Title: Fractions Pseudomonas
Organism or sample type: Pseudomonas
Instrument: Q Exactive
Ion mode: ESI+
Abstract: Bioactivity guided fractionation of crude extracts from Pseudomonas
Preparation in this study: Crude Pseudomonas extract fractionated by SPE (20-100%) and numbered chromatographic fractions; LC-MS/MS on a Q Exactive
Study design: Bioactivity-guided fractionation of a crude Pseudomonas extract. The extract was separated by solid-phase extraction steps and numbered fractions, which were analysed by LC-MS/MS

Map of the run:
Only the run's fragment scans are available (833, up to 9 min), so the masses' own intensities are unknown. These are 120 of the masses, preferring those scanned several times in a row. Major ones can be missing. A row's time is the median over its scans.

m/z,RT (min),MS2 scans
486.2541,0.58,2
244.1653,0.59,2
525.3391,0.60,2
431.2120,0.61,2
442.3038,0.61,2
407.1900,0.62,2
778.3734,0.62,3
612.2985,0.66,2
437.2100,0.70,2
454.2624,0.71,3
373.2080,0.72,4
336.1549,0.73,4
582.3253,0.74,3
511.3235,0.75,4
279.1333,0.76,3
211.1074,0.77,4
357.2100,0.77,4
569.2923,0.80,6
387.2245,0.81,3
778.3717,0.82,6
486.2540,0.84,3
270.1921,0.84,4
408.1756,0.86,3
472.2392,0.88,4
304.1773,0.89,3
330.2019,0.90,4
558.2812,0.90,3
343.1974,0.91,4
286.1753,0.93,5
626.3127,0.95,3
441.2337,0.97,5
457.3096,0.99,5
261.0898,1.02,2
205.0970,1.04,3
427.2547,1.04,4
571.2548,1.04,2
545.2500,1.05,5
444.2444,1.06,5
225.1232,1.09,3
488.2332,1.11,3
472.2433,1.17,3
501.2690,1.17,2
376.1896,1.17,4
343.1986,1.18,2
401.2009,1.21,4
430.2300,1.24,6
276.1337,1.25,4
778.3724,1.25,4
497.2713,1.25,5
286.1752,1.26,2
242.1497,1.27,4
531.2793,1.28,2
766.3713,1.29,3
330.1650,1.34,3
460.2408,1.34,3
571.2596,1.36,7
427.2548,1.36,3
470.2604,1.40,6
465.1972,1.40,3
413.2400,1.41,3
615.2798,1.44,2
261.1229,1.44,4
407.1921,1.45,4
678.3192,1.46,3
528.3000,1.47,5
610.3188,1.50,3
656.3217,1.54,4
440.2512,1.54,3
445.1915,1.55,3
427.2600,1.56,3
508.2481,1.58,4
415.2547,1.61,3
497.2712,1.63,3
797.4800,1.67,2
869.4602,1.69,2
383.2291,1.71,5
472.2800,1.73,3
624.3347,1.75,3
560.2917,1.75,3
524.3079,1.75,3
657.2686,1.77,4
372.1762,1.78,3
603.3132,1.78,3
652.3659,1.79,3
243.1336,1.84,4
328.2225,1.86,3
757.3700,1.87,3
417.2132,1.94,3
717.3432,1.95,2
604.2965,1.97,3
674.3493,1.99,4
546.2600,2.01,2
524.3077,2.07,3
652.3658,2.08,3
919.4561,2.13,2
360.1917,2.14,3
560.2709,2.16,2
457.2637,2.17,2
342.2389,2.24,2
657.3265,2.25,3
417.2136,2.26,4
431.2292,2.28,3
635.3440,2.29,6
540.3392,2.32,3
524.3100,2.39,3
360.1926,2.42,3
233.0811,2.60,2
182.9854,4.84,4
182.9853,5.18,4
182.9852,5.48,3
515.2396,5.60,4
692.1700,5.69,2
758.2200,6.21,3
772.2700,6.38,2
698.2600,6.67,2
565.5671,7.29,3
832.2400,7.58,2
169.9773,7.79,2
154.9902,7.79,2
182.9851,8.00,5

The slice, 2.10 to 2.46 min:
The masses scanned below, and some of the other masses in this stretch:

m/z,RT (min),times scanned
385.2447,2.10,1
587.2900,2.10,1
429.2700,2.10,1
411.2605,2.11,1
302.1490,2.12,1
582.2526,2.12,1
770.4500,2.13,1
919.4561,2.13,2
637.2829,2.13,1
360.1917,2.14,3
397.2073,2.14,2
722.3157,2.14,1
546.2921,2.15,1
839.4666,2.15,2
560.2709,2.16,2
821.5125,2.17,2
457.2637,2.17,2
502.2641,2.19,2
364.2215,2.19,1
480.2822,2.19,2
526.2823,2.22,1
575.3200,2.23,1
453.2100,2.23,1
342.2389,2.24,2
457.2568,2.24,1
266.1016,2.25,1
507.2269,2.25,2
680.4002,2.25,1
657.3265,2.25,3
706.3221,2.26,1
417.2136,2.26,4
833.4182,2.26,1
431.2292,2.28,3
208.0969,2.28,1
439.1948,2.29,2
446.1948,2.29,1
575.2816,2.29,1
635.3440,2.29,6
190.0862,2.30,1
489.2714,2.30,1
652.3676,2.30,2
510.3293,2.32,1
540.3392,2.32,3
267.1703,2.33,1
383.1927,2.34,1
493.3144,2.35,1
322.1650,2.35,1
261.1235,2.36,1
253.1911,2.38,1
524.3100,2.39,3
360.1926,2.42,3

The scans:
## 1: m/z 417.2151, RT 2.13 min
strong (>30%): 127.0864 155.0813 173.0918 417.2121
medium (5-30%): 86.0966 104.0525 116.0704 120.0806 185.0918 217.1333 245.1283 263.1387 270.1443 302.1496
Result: C21H29N4O5+; most likely C21H28N4O5 as [M+H]+. No structure assigned. Confidence 0.97. Class: Polypeptides.
Annotated peaks: 417.2121 = C21H29N4O5+ precursor; 302.1496 = C16H20N3O3+ (loss of C5H9NO2); 270.1443 = C12H20N3O4+ (loss of C9H9NO); 263.1387 = C14H19N2O3+ (loss of C7H10N2O2); 245.1283 = C14H17N2O2+ (loss of C7H12N2O3); 217.1333 = C13H17N2O+; 185.0918 = C8H13N2O3+; 173.0918 = C7H13N2O3+; 155.0813 = C7H11N2O2+; 127.0864 = C6H11N2O+; 120.0806 = C8H10N+; 116.0704 = C5H10NO2+; 86.0966 = C5H12N+
Ranked candidates for C21H28N4O5 [M+H]+: NCC(=O)N1CCCC1C(=O)NC(Cc1ccccc1)C(=O)N1CCCC1C(=O)O (in silico) 0.10; none of these 0.90

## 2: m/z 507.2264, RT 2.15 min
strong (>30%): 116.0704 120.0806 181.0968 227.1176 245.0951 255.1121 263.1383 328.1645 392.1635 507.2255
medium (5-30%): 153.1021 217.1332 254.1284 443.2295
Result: C24H35N4O6S+; most likely C24H34N4O6S as [M+H]+. No structure assigned. Confidence 0.97. Class: Polypeptides.
Annotated peaks: 507.2255 = C24H35N4O6S+ precursor; 392.1635 = C19H26N3O4S+ (loss of C5H9NO2); 328.1645 = C18H22N3O3+ (loss of C6H13NO3S); 263.1383 = C14H19N2O3+; 254.1284 = C15H16N3O+; 217.1332 = C13H17N2O+; 181.0968 = C9H13N2O2+; 153.1021 = C8H13N2O+; 120.0806 = C8H10N+; 116.0704 = C5H10NO2+
Ranked candidates for C24H34N4O6S [M+H]+: CS(=O)CCC(N)C(=O)N1CCCC1C(=O)NC(Cc1ccccc1)C(=O)N1CCCC1C(=O)O (in silico) 0.11; none of these 0.89

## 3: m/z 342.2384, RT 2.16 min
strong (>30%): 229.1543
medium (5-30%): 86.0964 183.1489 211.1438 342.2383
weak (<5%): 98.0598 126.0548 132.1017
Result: [M+H]+, C17H31N3O4, CCC(C)C(N)C(=O)N1CCCC1C(=O)NC(C(=O)O)C(C)CC, diprotin A [level 2] A positional isomer or stereoisomer could give the same spectrum. Belongs to Organic acids and derivatives / Carboxylic acids and derivatives.
Annotated peaks: 342.2383 = C17H32N3O4+ precursor; 229.1543 = C11H21N2O3+ (loss of C6H11NO); 211.1438 = C11H19N2O2+ (loss of C6H13NO2); 183.1489 = C10H19N2O+ (loss of C7H13NO3); 132.1017 = C6H14NO2+; 126.0548 = C6H8NO2+; 98.0598 = C5H8NO+; 86.0964 = C5H12N+

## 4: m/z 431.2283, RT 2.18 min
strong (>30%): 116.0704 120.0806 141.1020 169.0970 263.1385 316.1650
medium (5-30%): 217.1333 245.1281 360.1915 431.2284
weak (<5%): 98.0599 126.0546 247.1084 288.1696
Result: C22H31N4O5+; most likely C22H30N4O5 as [M+H]+. No structure assigned. Confidence 0.99. Class: Polypeptides.
Annotated peaks: 431.2284 = C22H31N4O5+ precursor; 360.1915 = C19H26N3O4+ (loss of C3H5NO); 316.1650 = C17H22N3O3+ (loss of C5H9NO2); 263.1385 = C14H19N2O3+ (loss of C8H12N2O2); 245.1281 = C14H17N2O2+ (loss of C8H14N2O3); 217.1333 = C13H17N2O+; 169.0970 = C8H13N2O2+; 141.1020 = C7H13N2O+; 120.0806 = C8H10N+; 116.0704 = C5H10NO2+
Ranked candidates for C22H30N4O5 [M+H]+: CC(N)C(=O)N1CCCC1C(=O)NC(Cc1ccccc1)C(=O)N1CCCC1C(=O)O (in silico) 0.22; none of these 0.78

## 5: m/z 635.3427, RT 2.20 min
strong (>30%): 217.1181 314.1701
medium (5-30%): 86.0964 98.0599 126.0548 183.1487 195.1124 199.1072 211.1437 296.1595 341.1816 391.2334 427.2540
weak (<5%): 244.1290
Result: C30H47N6O9+; most likely C30H46N6O9 as [M+H]+. No structure assigned. Confidence 0.94. Class: Polypeptides.
Annotated peaks: 427.2540 = C20H35N4O6+; 314.1701 = C14H24N3O5+; 296.1595 = C14H22N3O4+; 244.1290 = C10H18N3O4+; 211.1437 = C11H19N2O2+; 199.1072 = C9H15N2O3+; 195.1124 = C10H15N2O2+; 183.1487 = C10H19N2O+; 126.0548 = C6H8NO2+; 98.0599 = C5H8NO+; 86.0964 = C5H12N+
Ranked candidates for C30H46N6O9 [M+H]+: CC(C)CC(NC(=O)C1CCCN1C(=O)C1CCC(=O)N1)C(=O)N1CCCC1C(=O)N1CCCC1C(=O)NC(C(=O)O)C(C)O (in silico) 0.13; CCC(C)C(NC(=O)C1CCCN1C(=O)C1CCC(=O)N1)C(=O)N1CCCC1C(=O)N1CCCC1C(=O)NC(C(=O)O)C(C)O (in silico) 0.03; none of these 0.84

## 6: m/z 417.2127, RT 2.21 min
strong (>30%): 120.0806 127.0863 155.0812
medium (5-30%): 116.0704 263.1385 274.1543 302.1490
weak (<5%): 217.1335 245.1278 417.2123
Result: C21H29N4O5+; most likely C21H28N4O5 as [M+H]+. No structure assigned. Confidence 0.99. Class: Polypeptides.
Annotated peaks: 417.2123 = C21H29N4O5+ precursor; 302.1490 = C16H20N3O3+ (loss of C5H9NO2); 274.1543 = C15H20N3O2+ (loss of C6H9NO3); 263.1385 = C14H19N2O3+ (loss of C7H10N2O2); 155.0812 = C7H11N2O2+; 127.0863 = C6H11N2O+; 120.0806 = C8H10N+; 116.0704 = C5H10NO2+
Ranked candidates for C21H28N4O5 [M+H]+: NCC(=O)N1CCCC1C(=O)NC(Cc1ccccc1)C(=O)N1CCCC1C(=O)O (in silico) 0.21; none of these 0.79

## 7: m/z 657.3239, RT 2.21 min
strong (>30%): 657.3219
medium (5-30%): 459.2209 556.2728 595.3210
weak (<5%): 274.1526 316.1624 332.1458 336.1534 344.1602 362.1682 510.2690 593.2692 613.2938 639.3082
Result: Comes out with scan 5, and the two masses fit one molecule, C30H46N6O9, as [M+H]+ there and [M+Na]+ here. So this ion is probably C30H46N6NaO9+.
Annotated peaks: 657.3219 = C30H46N6NaO9+ precursor; 639.3082 = C30H44N6NaO8+ (loss of H2O); 595.3210 = C29H44N6NaO6+ (loss of CH2O3)
Ranked candidates for C30H46N6O9 [M+Na]+: CC(C)CC(NC(=O)C1CCCN1C(=O)C1CCC(=O)N1)C(=O)N1CCCC1C(=O)N1CCCC1C(=O)NC(C(=O)O)C(C)O (in silico) 0.13; CCC(C)C(NC(=O)C1CCCN1C(=O)C1CCC(=O)N1)C(=O)N1CCCC1C(=O)N1CCCC1C(=O)NC(C(=O)O)C(C)O (in silico) 0.07; none of these 0.80

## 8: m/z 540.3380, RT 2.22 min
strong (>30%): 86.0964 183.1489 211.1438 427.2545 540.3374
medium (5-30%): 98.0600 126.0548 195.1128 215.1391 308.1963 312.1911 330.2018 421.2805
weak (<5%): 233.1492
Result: C26H46N5O7+; most likely C26H45N5O7 as [M+H]+. No structure assigned. Confidence 1.00. Class: Polypeptides.
Annotated peaks: 540.3374 = C26H46N5O7+ precursor; 427.2545 = C20H35N4O6+ (loss of C6H11NO); 421.2805 = C22H37N4O4+ (loss of C4H9NO3); 330.2018 = C15H28N3O5+; 312.1911 = C15H26N3O4+; 308.1963 = C16H26N3O3+; 233.1492 = C10H21N2O4+; 215.1391 = C10H19N2O3+; 211.1438 = C11H19N2O2+; 195.1128 = C10H15N2O2+; 183.1489 = C10H19N2O+; 126.0548 = C6H8NO2+; 98.0600 = C5H8NO+; 86.0964 = C5H12N+
Ranked candidates for C26H45N5O7 [M+H]+: CCC(C)C(N)C(=O)N1CCCC1C(=O)N1CCCC1C(=O)NC(CC(C)C)C(=O)NC(C(=O)O)C(C)O 0.46; CCC(C)C(N)C(=O)N1CCCC1C(=O)N1CCCC1C(=O)NC(C(=O)NC(C(=O)O)C(C)O)C(C)CC (in silico) 0.04; CC(C)CC(N)C(=O)N1CCCC1C(=O)N1CCCC1C(=O)NC(CC(C)C)C(=O)NC(C(=O)O)C(C)O (in silico) 0.03; none of these 0.47

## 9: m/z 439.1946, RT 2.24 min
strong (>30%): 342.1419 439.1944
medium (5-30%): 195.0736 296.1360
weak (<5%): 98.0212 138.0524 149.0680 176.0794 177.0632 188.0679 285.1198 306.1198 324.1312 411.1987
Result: Appears at about the same time as scan 1, and together they fit one molecule, C21H28N4O5, as [M+H]+ there and [M+Na]+ here. The ion is then C21H28N4NaO5+.
Annotated peaks: 439.1944 = C21H28N4NaO5+ precursor; 324.1312 = C16H19N3NaO3+ (loss of C5H9NO2); 296.1360 = C15H19N3NaO2+ (loss of C6H9NO3); 177.0632 = C7H10N2NaO2+
Ranked candidates for C21H28N4O5 [M+Na]+: NCC(=O)N1CCCC1C(=O)NC(Cc1ccccc1)C(=O)N1CCCC1C(=O)O (in silico) 0.16; none of these 0.84

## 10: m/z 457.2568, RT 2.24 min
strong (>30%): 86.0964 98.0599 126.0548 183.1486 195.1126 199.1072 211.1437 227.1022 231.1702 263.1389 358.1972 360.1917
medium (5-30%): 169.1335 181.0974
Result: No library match. Formula: undetermined. By mass alone: 86.0964 C5H12N+.

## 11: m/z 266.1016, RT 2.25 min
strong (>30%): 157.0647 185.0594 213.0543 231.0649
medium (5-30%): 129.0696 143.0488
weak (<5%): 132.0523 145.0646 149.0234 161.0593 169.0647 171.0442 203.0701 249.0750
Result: Composition C13H16NO5+; not identified further. Confidence 0.99.
Annotated peaks: 249.0750 = C13H13O5+ (loss of NH3); 231.0649 = C13H11O4+ (loss of H2O + NH3); 213.0543 = C13H9O3+ (loss of 2 H2O + NH3); 185.0594 = C12H9O2+; 157.0647 = C11H9O+ (loss of C2H7NO4); 143.0488 = C10H7O+ (loss of C3H9NO4); 129.0696 = C10H9+ (loss of C3H7NO5)

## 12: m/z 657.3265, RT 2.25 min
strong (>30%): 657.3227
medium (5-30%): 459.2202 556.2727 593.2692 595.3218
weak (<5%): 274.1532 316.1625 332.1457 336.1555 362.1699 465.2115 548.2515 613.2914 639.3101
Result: Appears at about the same time as scan 5, and the two masses fit one molecule, C30H46N6O9, as [M+H]+ there and [M+Na]+ here. So this ion is probably C30H46N6NaO9+.
Annotated peaks: 657.3227 = C30H46N6NaO9+ precursor; 639.3101 = C30H44N6NaO8+ (loss of H2O); 613.2914 = C28H42N6NaO8+ (loss of C2H4O); 595.3218 = C29H44N6NaO6+ (loss of CH2O3)
Ranked candidates for C30H46N6O9 [M+Na]+: CC(C)CC(NC(=O)C1CCCN1C(=O)C1CCC(=O)N1)C(=O)N1CCCC1C(=O)N1CCCC1C(=O)NC(C(=O)O)C(C)O (in silico) 0.13; CCC(C)C(NC(=O)C1CCCN1C(=O)C1CCC(=O)N1)C(=O)N1CCCC1C(=O)N1CCCC1C(=O)NC(C(=O)O)C(C)O (in silico) 0.07; none of these 0.80

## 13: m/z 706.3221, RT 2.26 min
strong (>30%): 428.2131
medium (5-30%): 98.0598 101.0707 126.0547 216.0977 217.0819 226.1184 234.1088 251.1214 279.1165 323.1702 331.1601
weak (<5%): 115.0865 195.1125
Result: C32H48N7O9S+; most likely C32H47N7O9S as [M+H]+. No structure assigned. Confidence 0.95. Class: Polypeptides.
Annotated peaks: 226.1184 = C10H16N3O3+; 195.1125 = C10H15N2O2+; 126.0547 = C6H8NO2+; 115.0865 = C5H11N2O+; 101.0707 = C4H9N2O+; 98.0598 = C5H8NO+
Ranked candidates for C32H47N7O9S [M+H]+: CSCCC(N)C(=O)NC(Cc1ccccc1)C(=O)N1CCCC1C(=O)N1CCCC1C(=O)NC(CCC(N)=O)C(=O)NC(CO)C(=O)O (in silico) 0.19; none of these 0.81

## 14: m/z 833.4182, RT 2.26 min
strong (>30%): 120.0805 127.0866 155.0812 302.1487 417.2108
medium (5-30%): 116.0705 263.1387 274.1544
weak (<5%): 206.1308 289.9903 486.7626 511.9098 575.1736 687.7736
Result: Appears at about the same time as scan 1, and together they fit one molecule, C21H28N4O5, as [M+H]+ there and [2M+H]+ here. So this ion is probably C42H57N8O10+.
Annotated peaks: 575.1736 = C29H27N4O9+; 302.1487 = C16H20N3O3+; 289.9903 = C7H4N3O10+; 274.1544 = C15H20N3O2+; 263.1387 = C14H19N2O3+; 155.0812 = C7H11N2O2+; 127.0866 = C6H11N2O+; 120.0805 = C8H10N+; 116.0705 = C5H10NO2+

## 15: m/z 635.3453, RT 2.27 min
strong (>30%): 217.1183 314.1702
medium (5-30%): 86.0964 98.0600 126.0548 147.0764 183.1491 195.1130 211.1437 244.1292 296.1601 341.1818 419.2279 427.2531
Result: C30H47N6O9+; most likely C30H46N6O9 as [M+H]+. No structure assigned. Confidence 0.93. Class: Polypeptides.
Annotated peaks: 314.1702 = C14H24N3O5+; 296.1601 = C14H22N3O4+; 244.1292 = C10H18N3O4+; 211.1437 = C11H19N2O2+; 195.1130 = C10H15N2O2+; 183.1491 = C10H19N2O+; 147.0764 = C5H11N2O3+; 126.0548 = C6H8NO2+; 98.0600 = C5H8NO+; 86.0964 = C5H12N+
Ranked candidates for C30H46N6O9 [M+H]+: CC(C)CC(NC(=O)C1CCCN1C(=O)C1CCC(=O)N1)C(=O)N1CCCC1C(=O)N1CCCC1C(=O)NC(C(=O)O)C(C)O (in silico) 0.13; CCC(C)C(NC(=O)C1CCCN1C(=O)C1CCC(=O)N1)C(=O)N1CCCC1C(=O)N1CCCC1C(=O)NC(C(=O)O)C(C)O (in silico) 0.03; none of these 0.84

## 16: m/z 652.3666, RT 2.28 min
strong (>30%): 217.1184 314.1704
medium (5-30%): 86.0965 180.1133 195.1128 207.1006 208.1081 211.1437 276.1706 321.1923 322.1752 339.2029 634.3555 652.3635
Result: Elutes with scan 5, and together they fit one molecule, C30H46N6O9, as [M+H]+ there and [M+NH4]+ here. That would make the ion C30H50N7O9+.
Annotated peaks: 652.3635 = C30H50N7O9+ precursor; 634.3555 = C30H48N7O8+ (loss of H2O); 276.1706 = C15H22N3O2+; 211.1437 = C11H19N2O2+; 208.1081 = C10H14N3O2+; 207.1006 = C12H15O3+; 195.1128 = C10H15N2O2+; 180.1133 = C9H14N3O+; 86.0965 = C5H12N+
Ranked candidates for C30H49N7O9 [M+H]+: CC(C)CC(NC(=O)C1CCCN1C(=O)C(N)CCC(N)=O)C(=O)N1CCCC1C(=O)N1CCCC1C(=O)NC(C(=O)O)C(C)O (in silico) 0.16; none of these 0.84

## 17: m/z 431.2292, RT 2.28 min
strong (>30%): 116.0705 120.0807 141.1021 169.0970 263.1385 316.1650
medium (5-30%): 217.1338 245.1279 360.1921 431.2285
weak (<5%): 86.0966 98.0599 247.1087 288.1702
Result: C22H31N4O5+; most likely C22H30N4O5 as [M+H]+. No structure assigned. Confidence 0.99. Class: Polypeptides.
Annotated peaks: 431.2285 = C22H31N4O5+ precursor; 360.1921 = C19H26N3O4+ (loss of C3H5NO); 316.1650 = C17H22N3O3+ (loss of C5H9NO2); 263.1385 = C14H19N2O3+ (loss of C8H12N2O2); 245.1279 = C14H17N2O2+ (loss of C8H14N2O3); 217.1338 = C13H17N2O+; 169.0970 = C8H13N2O2+; 141.1021 = C7H13N2O+; 120.0807 = C8H10N+; 116.0705 = C5H10NO2+
Ranked candidates for C22H30N4O5 [M+H]+: CC(N)C(=O)N1CCCC1C(=O)NC(Cc1ccccc1)C(=O)N1CCCC1C(=O)O (in silico) 0.22; none of these 0.78

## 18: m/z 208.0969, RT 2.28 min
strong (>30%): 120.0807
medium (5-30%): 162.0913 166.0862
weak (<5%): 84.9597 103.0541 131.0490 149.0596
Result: Neutral formula C11H13NO3 ([M+H]+); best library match N-acetylphenylalanine, SMILES CC(=O)NC(Cc1ccccc1)C(=O)O. Belongs to Organic acids and derivatives / Carboxylic acids and derivatives.
Annotated peaks: 166.0862 = C9H12NO2+ (loss of C2H2O); 162.0913 = C10H12NO+ (loss of CH2O2); 149.0596 = C9H9O2+ from *C(Cc1ccccc1)C(=O)O; 131.0490 = C9H7O+ (loss of C2H7NO2); 120.0807 = C8H10N+ phenylalanine immonium; 103.0541 = C8H7+ (loss of C3H7NO3)

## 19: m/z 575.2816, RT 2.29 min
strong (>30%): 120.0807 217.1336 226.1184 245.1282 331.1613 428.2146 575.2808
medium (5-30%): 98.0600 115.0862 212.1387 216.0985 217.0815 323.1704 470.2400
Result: Likely NC(=O)CCC(NC(=O)C1CCCN1C(=O)C1CCCN1C(=O)C(N)Cc1ccccc1)C(=O)NC(CO)C(=O)O or a close isomer (C27H38N6O8, [M+H]+). Confidence 0.78. Class: Polypeptides.
Annotated peaks: 575.2808 = C27H39N6O8+ precursor; 470.2400 = C24H32N5O5+ (loss of C3H7NO3); 331.1613 = C13H23N4O6+; 245.1282 = C14H17N2O2+; 226.1184 = C10H16N3O3+; 217.1336 = C13H17N2O+; 216.0985 = C8H14N3O4+; 212.1387 = C10H18N3O2+; 120.0807 = C8H10N+; 115.0862 = C5H11N2O+; 98.0600 = C5H8NO+

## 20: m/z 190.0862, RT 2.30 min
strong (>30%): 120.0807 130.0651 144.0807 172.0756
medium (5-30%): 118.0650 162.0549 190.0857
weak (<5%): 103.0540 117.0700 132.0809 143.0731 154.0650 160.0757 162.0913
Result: Composition C11H12NO2+; not identified further. Confidence 1.00. Class: Indoles and derivatives.
Annotated peaks: 190.0857 = C11H12NO2+ precursor; 172.0756 = C11H10NO+ (loss of H2O); 162.0913 = C10H12NO+ (loss of CO); 162.0549 = C9H8NO2+ (loss of C2H4); 144.0807 = C10H10N+ (loss of CH2O2); 130.0651 = C9H8N+ (loss of C2H4O2); 120.0807 = C8H10N+ (loss of C3H2O2); 118.0650 = C8H8N+ (loss of C3H4O2)

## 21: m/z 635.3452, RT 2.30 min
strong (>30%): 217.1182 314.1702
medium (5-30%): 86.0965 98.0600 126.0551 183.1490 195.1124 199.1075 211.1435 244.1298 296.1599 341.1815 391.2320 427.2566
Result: C30H47N6O9+; most likely C30H46N6O9 as [M+H]+. No structure assigned. Confidence 0.94. Class: Polypeptides.
Annotated peaks: 314.1702 = C14H24N3O5+; 296.1599 = C14H22N3O4+; 244.1298 = C10H18N3O4+; 211.1435 = C11H19N2O2+; 199.1075 = C9H15N2O3+; 195.1124 = C10H15N2O2+; 183.1490 = C10H19N2O+; 126.0551 = C6H8NO2+; 98.0600 = C5H8NO+; 86.0965 = C5H12N+
Ranked candidates for C30H46N6O9 [M+H]+: CC(C)CC(NC(=O)C1CCCN1C(=O)C1CCC(=O)N1)C(=O)N1CCCC1C(=O)N1CCCC1C(=O)NC(C(=O)O)C(C)O (in silico) 0.13; CCC(C)C(NC(=O)C1CCCN1C(=O)C1CCC(=O)N1)C(=O)N1CCCC1C(=O)N1CCCC1C(=O)NC(C(=O)O)C(C)O (in silico) 0.03; none of these 0.84

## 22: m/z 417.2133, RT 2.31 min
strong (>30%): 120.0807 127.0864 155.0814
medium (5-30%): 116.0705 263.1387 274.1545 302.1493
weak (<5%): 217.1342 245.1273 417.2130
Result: C21H29N4O5+; most likely C21H28N4O5 as [M+H]+. No structure assigned. Confidence 0.99. Class: Polypeptides.
Annotated peaks: 417.2130 = C21H29N4O5+ precursor; 302.1493 = C16H20N3O3+ (loss of C5H9NO2); 274.1545 = C15H20N3O2+ (loss of C6H9NO3); 263.1387 = C14H19N2O3+ (loss of C7H10N2O2); 155.0814 = C7H11N2O2+; 127.0864 = C6H11N2O+; 120.0807 = C8H10N+; 116.0705 = C5H10NO2+
Ranked candidates for C21H28N4O5 [M+H]+: NCC(=O)N1CCCC1C(=O)NC(Cc1ccccc1)C(=O)N1CCCC1C(=O)O (in silico) 0.21; none of these 0.79

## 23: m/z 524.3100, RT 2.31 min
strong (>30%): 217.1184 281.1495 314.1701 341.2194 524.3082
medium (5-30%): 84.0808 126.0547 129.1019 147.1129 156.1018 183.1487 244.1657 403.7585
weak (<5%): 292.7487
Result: C25H42N5O7+; most likely C25H41N5O7 as [M+H]+. No structure assigned. Confidence 0.72.
Annotated peaks: 524.3082 = C25H42N5O7+ precursor; 314.1701 = C14H24N3O5+; 281.1495 = C14H21N2O4+; 244.1657 = C11H22N3O3+; 217.1184 = C9H17N2O4+; 183.1487 = C10H19N2O+; 156.1018 = C8H14NO2+; 147.1129 = C6H15N2O2+; 129.1019 = C6H13N2O+; 126.0547 = C6H8NO2+; 84.0808 = C5H10N+

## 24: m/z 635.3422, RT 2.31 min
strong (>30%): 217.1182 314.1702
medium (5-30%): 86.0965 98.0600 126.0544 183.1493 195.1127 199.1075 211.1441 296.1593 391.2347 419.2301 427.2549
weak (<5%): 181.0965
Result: C30H47N6O9+; most likely C30H46N6O9 as [M+H]+. No structure assigned. Confidence 0.94. Class: Polypeptides.
Annotated peaks: 427.2549 = C20H35N4O6+; 314.1702 = C14H24N3O5+; 296.1593 = C14H22N3O4+; 211.1441 = C11H19N2O2+; 199.1075 = C9H15N2O3+; 195.1127 = C10H15N2O2+; 183.1493 = C10H19N2O+; 126.0544 = C6H8NO2+; 98.0600 = C5H8NO+; 86.0965 = C5H12N+
Ranked candidates for C30H46N6O9 [M+H]+: CC(C)CC(NC(=O)C1CCCN1C(=O)C1CCC(=O)N1)C(=O)N1CCCC1C(=O)N1CCCC1C(=O)NC(C(=O)O)C(C)O (in silico) 0.13; CCC(C)C(NC(=O)C1CCCN1C(=O)C1CCC(=O)N1)C(=O)N1CCCC1C(=O)N1CCCC1C(=O)NC(C(=O)O)C(C)O (in silico) 0.03; none of these 0.84

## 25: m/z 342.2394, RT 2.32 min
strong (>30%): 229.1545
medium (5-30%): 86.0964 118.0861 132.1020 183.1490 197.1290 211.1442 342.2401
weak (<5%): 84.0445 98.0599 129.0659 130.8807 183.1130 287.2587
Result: [M+H]+ of C17H31N3O4. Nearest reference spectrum diprotin A, CCC(C)C(N)C(=O)N1CCCC1C(=O)NC(C(=O)O)C(C)CC; the fit is partial, so an isomer is as likely. Class: Carboxylic acids and derivatives.
Annotated peaks: 342.2401 = C17H32N3O4+ precursor; 229.1545 = C11H21N2O3+ (loss of C6H11NO); 211.1442 = C11H19N2O2+ (loss of C6H13NO2); 183.1490 = C10H19N2O+ (loss of C7H13NO3); 132.1020 = C6H14NO2+; 98.0599 = C5H8NO+; 86.0964 = C5H12N+

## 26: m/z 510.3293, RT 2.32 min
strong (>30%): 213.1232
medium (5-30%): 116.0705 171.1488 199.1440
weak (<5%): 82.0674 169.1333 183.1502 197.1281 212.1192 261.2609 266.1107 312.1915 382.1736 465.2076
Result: Likely CC(C)C(N)C(=O)NC(C(=O)NC(C(=O)N1CCCC1C(=O)N1CCCC1C(=O)O)C(C)C)C(C)C or a close isomer (C25H43N5O6, [M+H]+). Confidence 0.77. Class: Polypeptides.
Annotated peaks: 213.1232 = C10H17N2O3+; 199.1440 = C10H19N2O2+; 171.1488 = C9H19N2O+; 116.0705 = C5H10NO2+

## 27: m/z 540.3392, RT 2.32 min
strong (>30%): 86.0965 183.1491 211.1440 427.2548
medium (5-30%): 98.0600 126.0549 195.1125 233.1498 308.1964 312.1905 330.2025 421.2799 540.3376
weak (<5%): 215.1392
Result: C26H46N5O7+; most likely C26H45N5O7 as [M+H]+. No structure assigned. Confidence 1.00. Class: Polypeptides.
Annotated peaks: 540.3376 = C26H46N5O7+ precursor; 427.2548 = C20H35N4O6+ (loss of C6H11NO); 421.2799 = C22H37N4O4+ (loss of C4H9NO3); 330.2025 = C15H28N3O5+; 312.1905 = C15H26N3O4+; 308.1964 = C16H26N3O3+; 233.1498 = C10H21N2O4+; 215.1392 = C10H19N2O3+; 211.1440 = C11H19N2O2+; 195.1125 = C10H15N2O2+; 183.1491 = C10H19N2O+; 126.0549 = C6H8NO2+; 98.0600 = C5H8NO+; 86.0965 = C5H12N+
Ranked candidates for C26H45N5O7 [M+H]+: CCC(C)C(N)C(=O)N1CCCC1C(=O)N1CCCC1C(=O)NC(CC(C)C)C(=O)NC(C(=O)O)C(C)O 0.46; CCC(C)C(N)C(=O)N1CCCC1C(=O)N1CCCC1C(=O)NC(C(=O)NC(C(=O)O)C(C)O)C(C)CC (in silico) 0.04; CC(C)CC(N)C(=O)N1CCCC1C(=O)N1CCCC1C(=O)NC(CC(C)C)C(=O)NC(C(=O)O)C(C)O (in silico) 0.03; none of these 0.47

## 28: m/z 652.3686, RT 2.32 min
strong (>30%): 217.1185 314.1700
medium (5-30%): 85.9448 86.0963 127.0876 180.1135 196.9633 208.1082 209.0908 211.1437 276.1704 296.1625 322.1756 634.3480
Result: Appears at about the same time as scan 5, and together they fit one molecule, C30H46N6O9, as [M+H]+ there and [M+NH4]+ here. The ion is then C30H50N7O9+.
Annotated peaks: 276.1704 = C15H22N3O2+; 211.1437 = C11H19N2O2+; 209.0908 = C10H13N2O3+; 208.1082 = C10H14N3O2+; 180.1135 = C9H14N3O+; 127.0876 = C6H11N2O+; 86.0963 = C5H12N+
Ranked candidates for C30H49N7O9 [M+H]+: CC(C)CC(NC(=O)C1CCCN1C(=O)C(N)CCC(N)=O)C(=O)N1CCCC1C(=O)N1CCCC1C(=O)NC(C(=O)O)C(C)O (in silico) 0.16; none of these 0.84

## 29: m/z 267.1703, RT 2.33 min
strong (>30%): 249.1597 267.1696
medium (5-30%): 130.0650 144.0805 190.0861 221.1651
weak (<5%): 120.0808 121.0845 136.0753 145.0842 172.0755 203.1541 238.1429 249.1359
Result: C14H23N2O3+; most likely C14H22N2O3 as [M+H]+. No structure assigned. Confidence 0.81.
Annotated peaks: 267.1696 = C14H23N2O3+ precursor; 249.1597 = C14H21N2O2+ (loss of H2O); 238.1429 = C13H20NO3+ (loss of CH3N); 221.1651 = C13H21N2O+ (loss of CH2O2); 203.1541 = C13H19N2+ (loss of CH2O2 + H2O); 190.0861 = C11H12NO2+; 172.0755 = C11H10NO+; 144.0805 = C10H10N+; 136.0753 = C8H10NO+ (loss of C6H13NO2); 130.0650 = C9H8N+; 121.0845 = C5H13O3+ (loss of C9H10N2); 120.0808 = C8H10N+ (loss of C6H13NO3)

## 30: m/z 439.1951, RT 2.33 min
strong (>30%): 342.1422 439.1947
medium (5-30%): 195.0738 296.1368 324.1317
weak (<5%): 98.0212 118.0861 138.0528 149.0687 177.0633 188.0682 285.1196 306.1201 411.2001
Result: This mass peaks at the same time as that of scan 1, and the two masses fit one molecule, C21H28N4O5, as [M+H]+ there and [M+Na]+ here. That would make the ion C21H28N4NaO5+.
Annotated peaks: 439.1947 = C21H28N4NaO5+ precursor; 195.0738 = C7H12N2NaO3+; 188.0682 = C9H11NNaO2+; 177.0633 = C7H10N2NaO2+
Ranked candidates for C21H28N4O5 [M+Na]+: NCC(=O)N1CCCC1C(=O)NC(Cc1ccccc1)C(=O)N1CCCC1C(=O)O (in silico) 0.16; none of these 0.84

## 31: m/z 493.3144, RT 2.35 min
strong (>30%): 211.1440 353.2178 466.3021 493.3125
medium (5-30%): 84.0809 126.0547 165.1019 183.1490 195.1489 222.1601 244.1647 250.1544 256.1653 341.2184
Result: Tentative composition C27H42N4NaO3+. Confidence 0.62.
Annotated peaks: 493.3125 = C27H42N4NaO3+ precursor; 466.3021 = C26H41N3NaO3+ (loss of HCN); 353.2178 = C20H30N2NaO2+ (loss of C7H12N2O); 341.2184 = C19H30N2NaO2+ (loss of C8H12N2O); 222.1601 = C12H20N3O+; 195.1489 = C11H19N2O+; 183.1490 = C10H19N2O+; 165.1019 = C9H13N2O+; 126.0547 = C6H8NO2+; 84.0809 = C5H10N+

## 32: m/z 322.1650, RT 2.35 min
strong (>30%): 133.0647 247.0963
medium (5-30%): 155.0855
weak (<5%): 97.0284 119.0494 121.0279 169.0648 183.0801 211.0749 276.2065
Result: Tentative composition C17H24NO5+. Confidence 0.54.
Annotated peaks: 247.0963 = C14H15O4+ (loss of C3H9NO); 155.0855 = C12H11+ (loss of C5H13NO5); 133.0647 = C9H9O+ (loss of C8H15NO4)

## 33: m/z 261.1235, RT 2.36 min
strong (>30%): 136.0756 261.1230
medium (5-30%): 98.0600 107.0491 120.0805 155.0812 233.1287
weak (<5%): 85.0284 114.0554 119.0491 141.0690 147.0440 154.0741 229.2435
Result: Level 3: C14H16N2O3 | [M+H]+ | cyclo(tyrosyl-prolyl) or isomer | O=C1C(Cc2ccc(O)cc2)N=C(O)C2CCCN12. Class: Organic acids and derivatives / Carboxylic acids and derivatives.
Annotated peaks: 261.1230 = C14H17N2O3+ precursor; 233.1287 = C13H17N2O2+ (loss of CO); 155.0812 = C7H11N2O2+ (loss of C7H6O); 147.0440 = C9H7O2+ (loss of C5H10N2O); 136.0756 = C8H10NO+ (loss of C6H7NO2); 119.0491 = C8H7O+ (loss of C6H10N2O2); 107.0491 = C7H7O+ (loss of C7H10N2O2); 98.0600 = C5H8NO+ (loss of C9H9NO2)

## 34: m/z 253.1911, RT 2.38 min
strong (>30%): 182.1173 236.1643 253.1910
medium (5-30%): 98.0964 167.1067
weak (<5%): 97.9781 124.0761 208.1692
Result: C14H25N2O2+; most likely C14H24N2O2 as [M+H]+. No structure assigned. Confidence 0.92.
Annotated peaks: 253.1910 = C14H25N2O2+ precursor; 236.1643 = C14H22NO2+ (loss of NH3); 182.1173 = C10H16NO2+ (loss of C4H9N); 167.1067 = C10H15O2+ (loss of C4H10N2); 98.0964 = C6H12N+ (loss of C8H13NO2)

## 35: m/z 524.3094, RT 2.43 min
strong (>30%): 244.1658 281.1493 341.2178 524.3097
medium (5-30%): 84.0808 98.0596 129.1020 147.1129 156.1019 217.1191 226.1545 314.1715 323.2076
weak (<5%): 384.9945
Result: Tentative composition C25H42N5O7+. Confidence 0.73.
Annotated peaks: 524.3097 = C25H42N5O7+ precursor; 341.2178 = C16H29N4O4+ (loss of C9H13NO3); 314.1715 = C14H24N3O5+; 281.1493 = C14H21N2O4+; 244.1658 = C11H22N3O3+; 226.1545 = C11H20N3O2+; 217.1191 = C9H17N2O4+; 156.1019 = C8H14NO2+; 147.1129 = C6H15N2O2+; 129.1020 = C6H13N2O+; 98.0596 = C5H8NO+; 84.0808 = C5H10N+

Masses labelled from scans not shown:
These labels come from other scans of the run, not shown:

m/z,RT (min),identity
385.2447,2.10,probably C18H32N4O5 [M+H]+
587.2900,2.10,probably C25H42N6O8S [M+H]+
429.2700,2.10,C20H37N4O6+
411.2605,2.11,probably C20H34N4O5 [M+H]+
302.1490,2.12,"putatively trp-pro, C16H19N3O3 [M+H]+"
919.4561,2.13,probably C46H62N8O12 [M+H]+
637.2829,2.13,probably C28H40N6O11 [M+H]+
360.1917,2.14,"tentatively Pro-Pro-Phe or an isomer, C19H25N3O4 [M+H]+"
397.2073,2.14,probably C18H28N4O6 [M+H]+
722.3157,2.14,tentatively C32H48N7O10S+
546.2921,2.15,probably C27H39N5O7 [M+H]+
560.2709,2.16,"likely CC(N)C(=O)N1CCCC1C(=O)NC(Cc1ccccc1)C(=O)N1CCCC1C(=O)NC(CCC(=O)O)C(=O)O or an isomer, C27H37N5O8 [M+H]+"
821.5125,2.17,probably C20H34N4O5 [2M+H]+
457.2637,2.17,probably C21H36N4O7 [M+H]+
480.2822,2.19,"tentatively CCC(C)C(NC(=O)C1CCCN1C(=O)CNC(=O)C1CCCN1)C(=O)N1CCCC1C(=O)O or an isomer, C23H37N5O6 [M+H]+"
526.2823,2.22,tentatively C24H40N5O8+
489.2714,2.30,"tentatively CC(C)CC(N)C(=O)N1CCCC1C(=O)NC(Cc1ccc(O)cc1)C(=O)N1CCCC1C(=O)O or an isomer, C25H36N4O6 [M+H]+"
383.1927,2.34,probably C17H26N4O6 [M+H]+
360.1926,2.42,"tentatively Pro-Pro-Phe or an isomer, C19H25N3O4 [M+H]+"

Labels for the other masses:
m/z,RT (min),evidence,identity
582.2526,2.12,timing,probably [M+Na]+ of the molecule that gives 560.2709 (C27H37N5O8)
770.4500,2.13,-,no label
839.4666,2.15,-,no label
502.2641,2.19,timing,probably [M+Na]+ of the molecule that gives 480.2822 (C23H37N5O6)
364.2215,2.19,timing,probably [M+Na]+ of the molecule that gives 342.2389 (putatively diprotin A or an isomer)
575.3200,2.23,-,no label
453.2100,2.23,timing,probably [M+Na]+ of the molecule that gives 431.2292 (C22H30N4O5)
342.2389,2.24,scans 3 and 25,"putatively diprotin A or an isomer, C17H31N3O4 [M+H]+"
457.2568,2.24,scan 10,no label
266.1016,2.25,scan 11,C13H16NO5+
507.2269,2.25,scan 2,probably C24H34N4O6S [M+H]+
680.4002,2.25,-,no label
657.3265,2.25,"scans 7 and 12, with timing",probably [M+Na]+ of the molecule that gives 635.3440 (C30H46N6O9)
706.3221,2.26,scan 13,probably C32H47N7O9S [M+H]+
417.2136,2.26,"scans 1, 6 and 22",probably C21H28N4O5 [M+H]+
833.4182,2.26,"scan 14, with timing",probably [2M+H]+ of the molecule that gives 417.2136 (C21H28N4O5)
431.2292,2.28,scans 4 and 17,probably C22H30N4O5 [M+H]+
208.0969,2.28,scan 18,"putatively N-acetylphenylalanine, C11H13NO3 [M+H]+"
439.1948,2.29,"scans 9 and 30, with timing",probably [M+Na]+ of the molecule that gives 417.2136 (C21H28N4O5)
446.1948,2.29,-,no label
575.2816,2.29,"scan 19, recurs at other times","likely NC(=O)CCC(NC(=O)C1CCCN1C(=O)C1CCCN1C(=O)C(N)Cc1ccccc1)C(=O)NC(CO)C(=O)O or an isomer, C27H38N6O8 [M+H]+ (perhaps background, or a peak's tail)"
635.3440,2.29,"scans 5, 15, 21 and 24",probably C30H46N6O9 [M+H]+
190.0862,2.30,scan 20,C11H12NO2+
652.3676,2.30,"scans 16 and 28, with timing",probably [M+NH4]+ of the molecule that gives 635.3440 (C30H46N6O9)
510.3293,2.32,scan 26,"likely CC(C)C(N)C(=O)NC(C(=O)NC(C(=O)N1CCCC1C(=O)N1CCCC1C(=O)O)C(C)C)C(C)C or an isomer, C25H43N5O6 [M+H]+"
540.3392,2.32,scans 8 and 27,probably C26H45N5O7 [M+H]+
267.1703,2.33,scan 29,probably C14H22N2O3 [M+H]+
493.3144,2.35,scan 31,tentatively C27H42N4NaO3+
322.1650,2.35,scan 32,tentatively C17H24NO5+
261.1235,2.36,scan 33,"tentatively cyclo(tyrosyl-prolyl) or an isomer, C14H16N2O3 [M+H]+"
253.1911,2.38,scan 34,probably C14H24N2O2 [M+H]+
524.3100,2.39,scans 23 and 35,probably C25H41N5O7 [M+H]+

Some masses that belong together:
- At 2.16 min, 2 masses probably come from one molecule, likely CC(N)C(=O)N1CCCC1C(=O)NC(Cc1ccccc1)C(=O)N1CCCC1C(=O)NC(CCC(=O)O)C(=O)O or an isomer (C27H37N5O8): 560.2709 [M+H]+ and 582.2526 [M+Na]+.
- At 2.19 min, 2 masses probably come from one molecule, tentatively CCC(C)C(NC(=O)C1CCCN1C(=O)CNC(=O)C1CCCN1)C(=O)N1CCCC1C(=O)O or an isomer (C23H37N5O6): 480.2822 [M+H]+ and 502.2641 [M+Na]+.
- At 2.24 min, 2 masses probably come from one molecule, putatively diprotin A or an isomer (C17H31N3O4): 342.2389 [M+H]+ and 364.2215 [M+Na]+.
- At 2.26 min, 3 masses probably come from one molecule, C21H28N4O5: 417.2136 [M+H]+, 439.1948 [M+Na]+ and 833.4182 [2M+H]+.
- At 2.28 min, 2 masses probably come from one molecule, C22H30N4O5: 431.2292 [M+H]+ and 453.2100 [M+Na]+.
- At 2.29 min, 3 masses probably come from one molecule, C30H46N6O9: 635.3440 [M+H]+, 657.3265 [M+Na]+ and 652.3676 [M+NH4]+.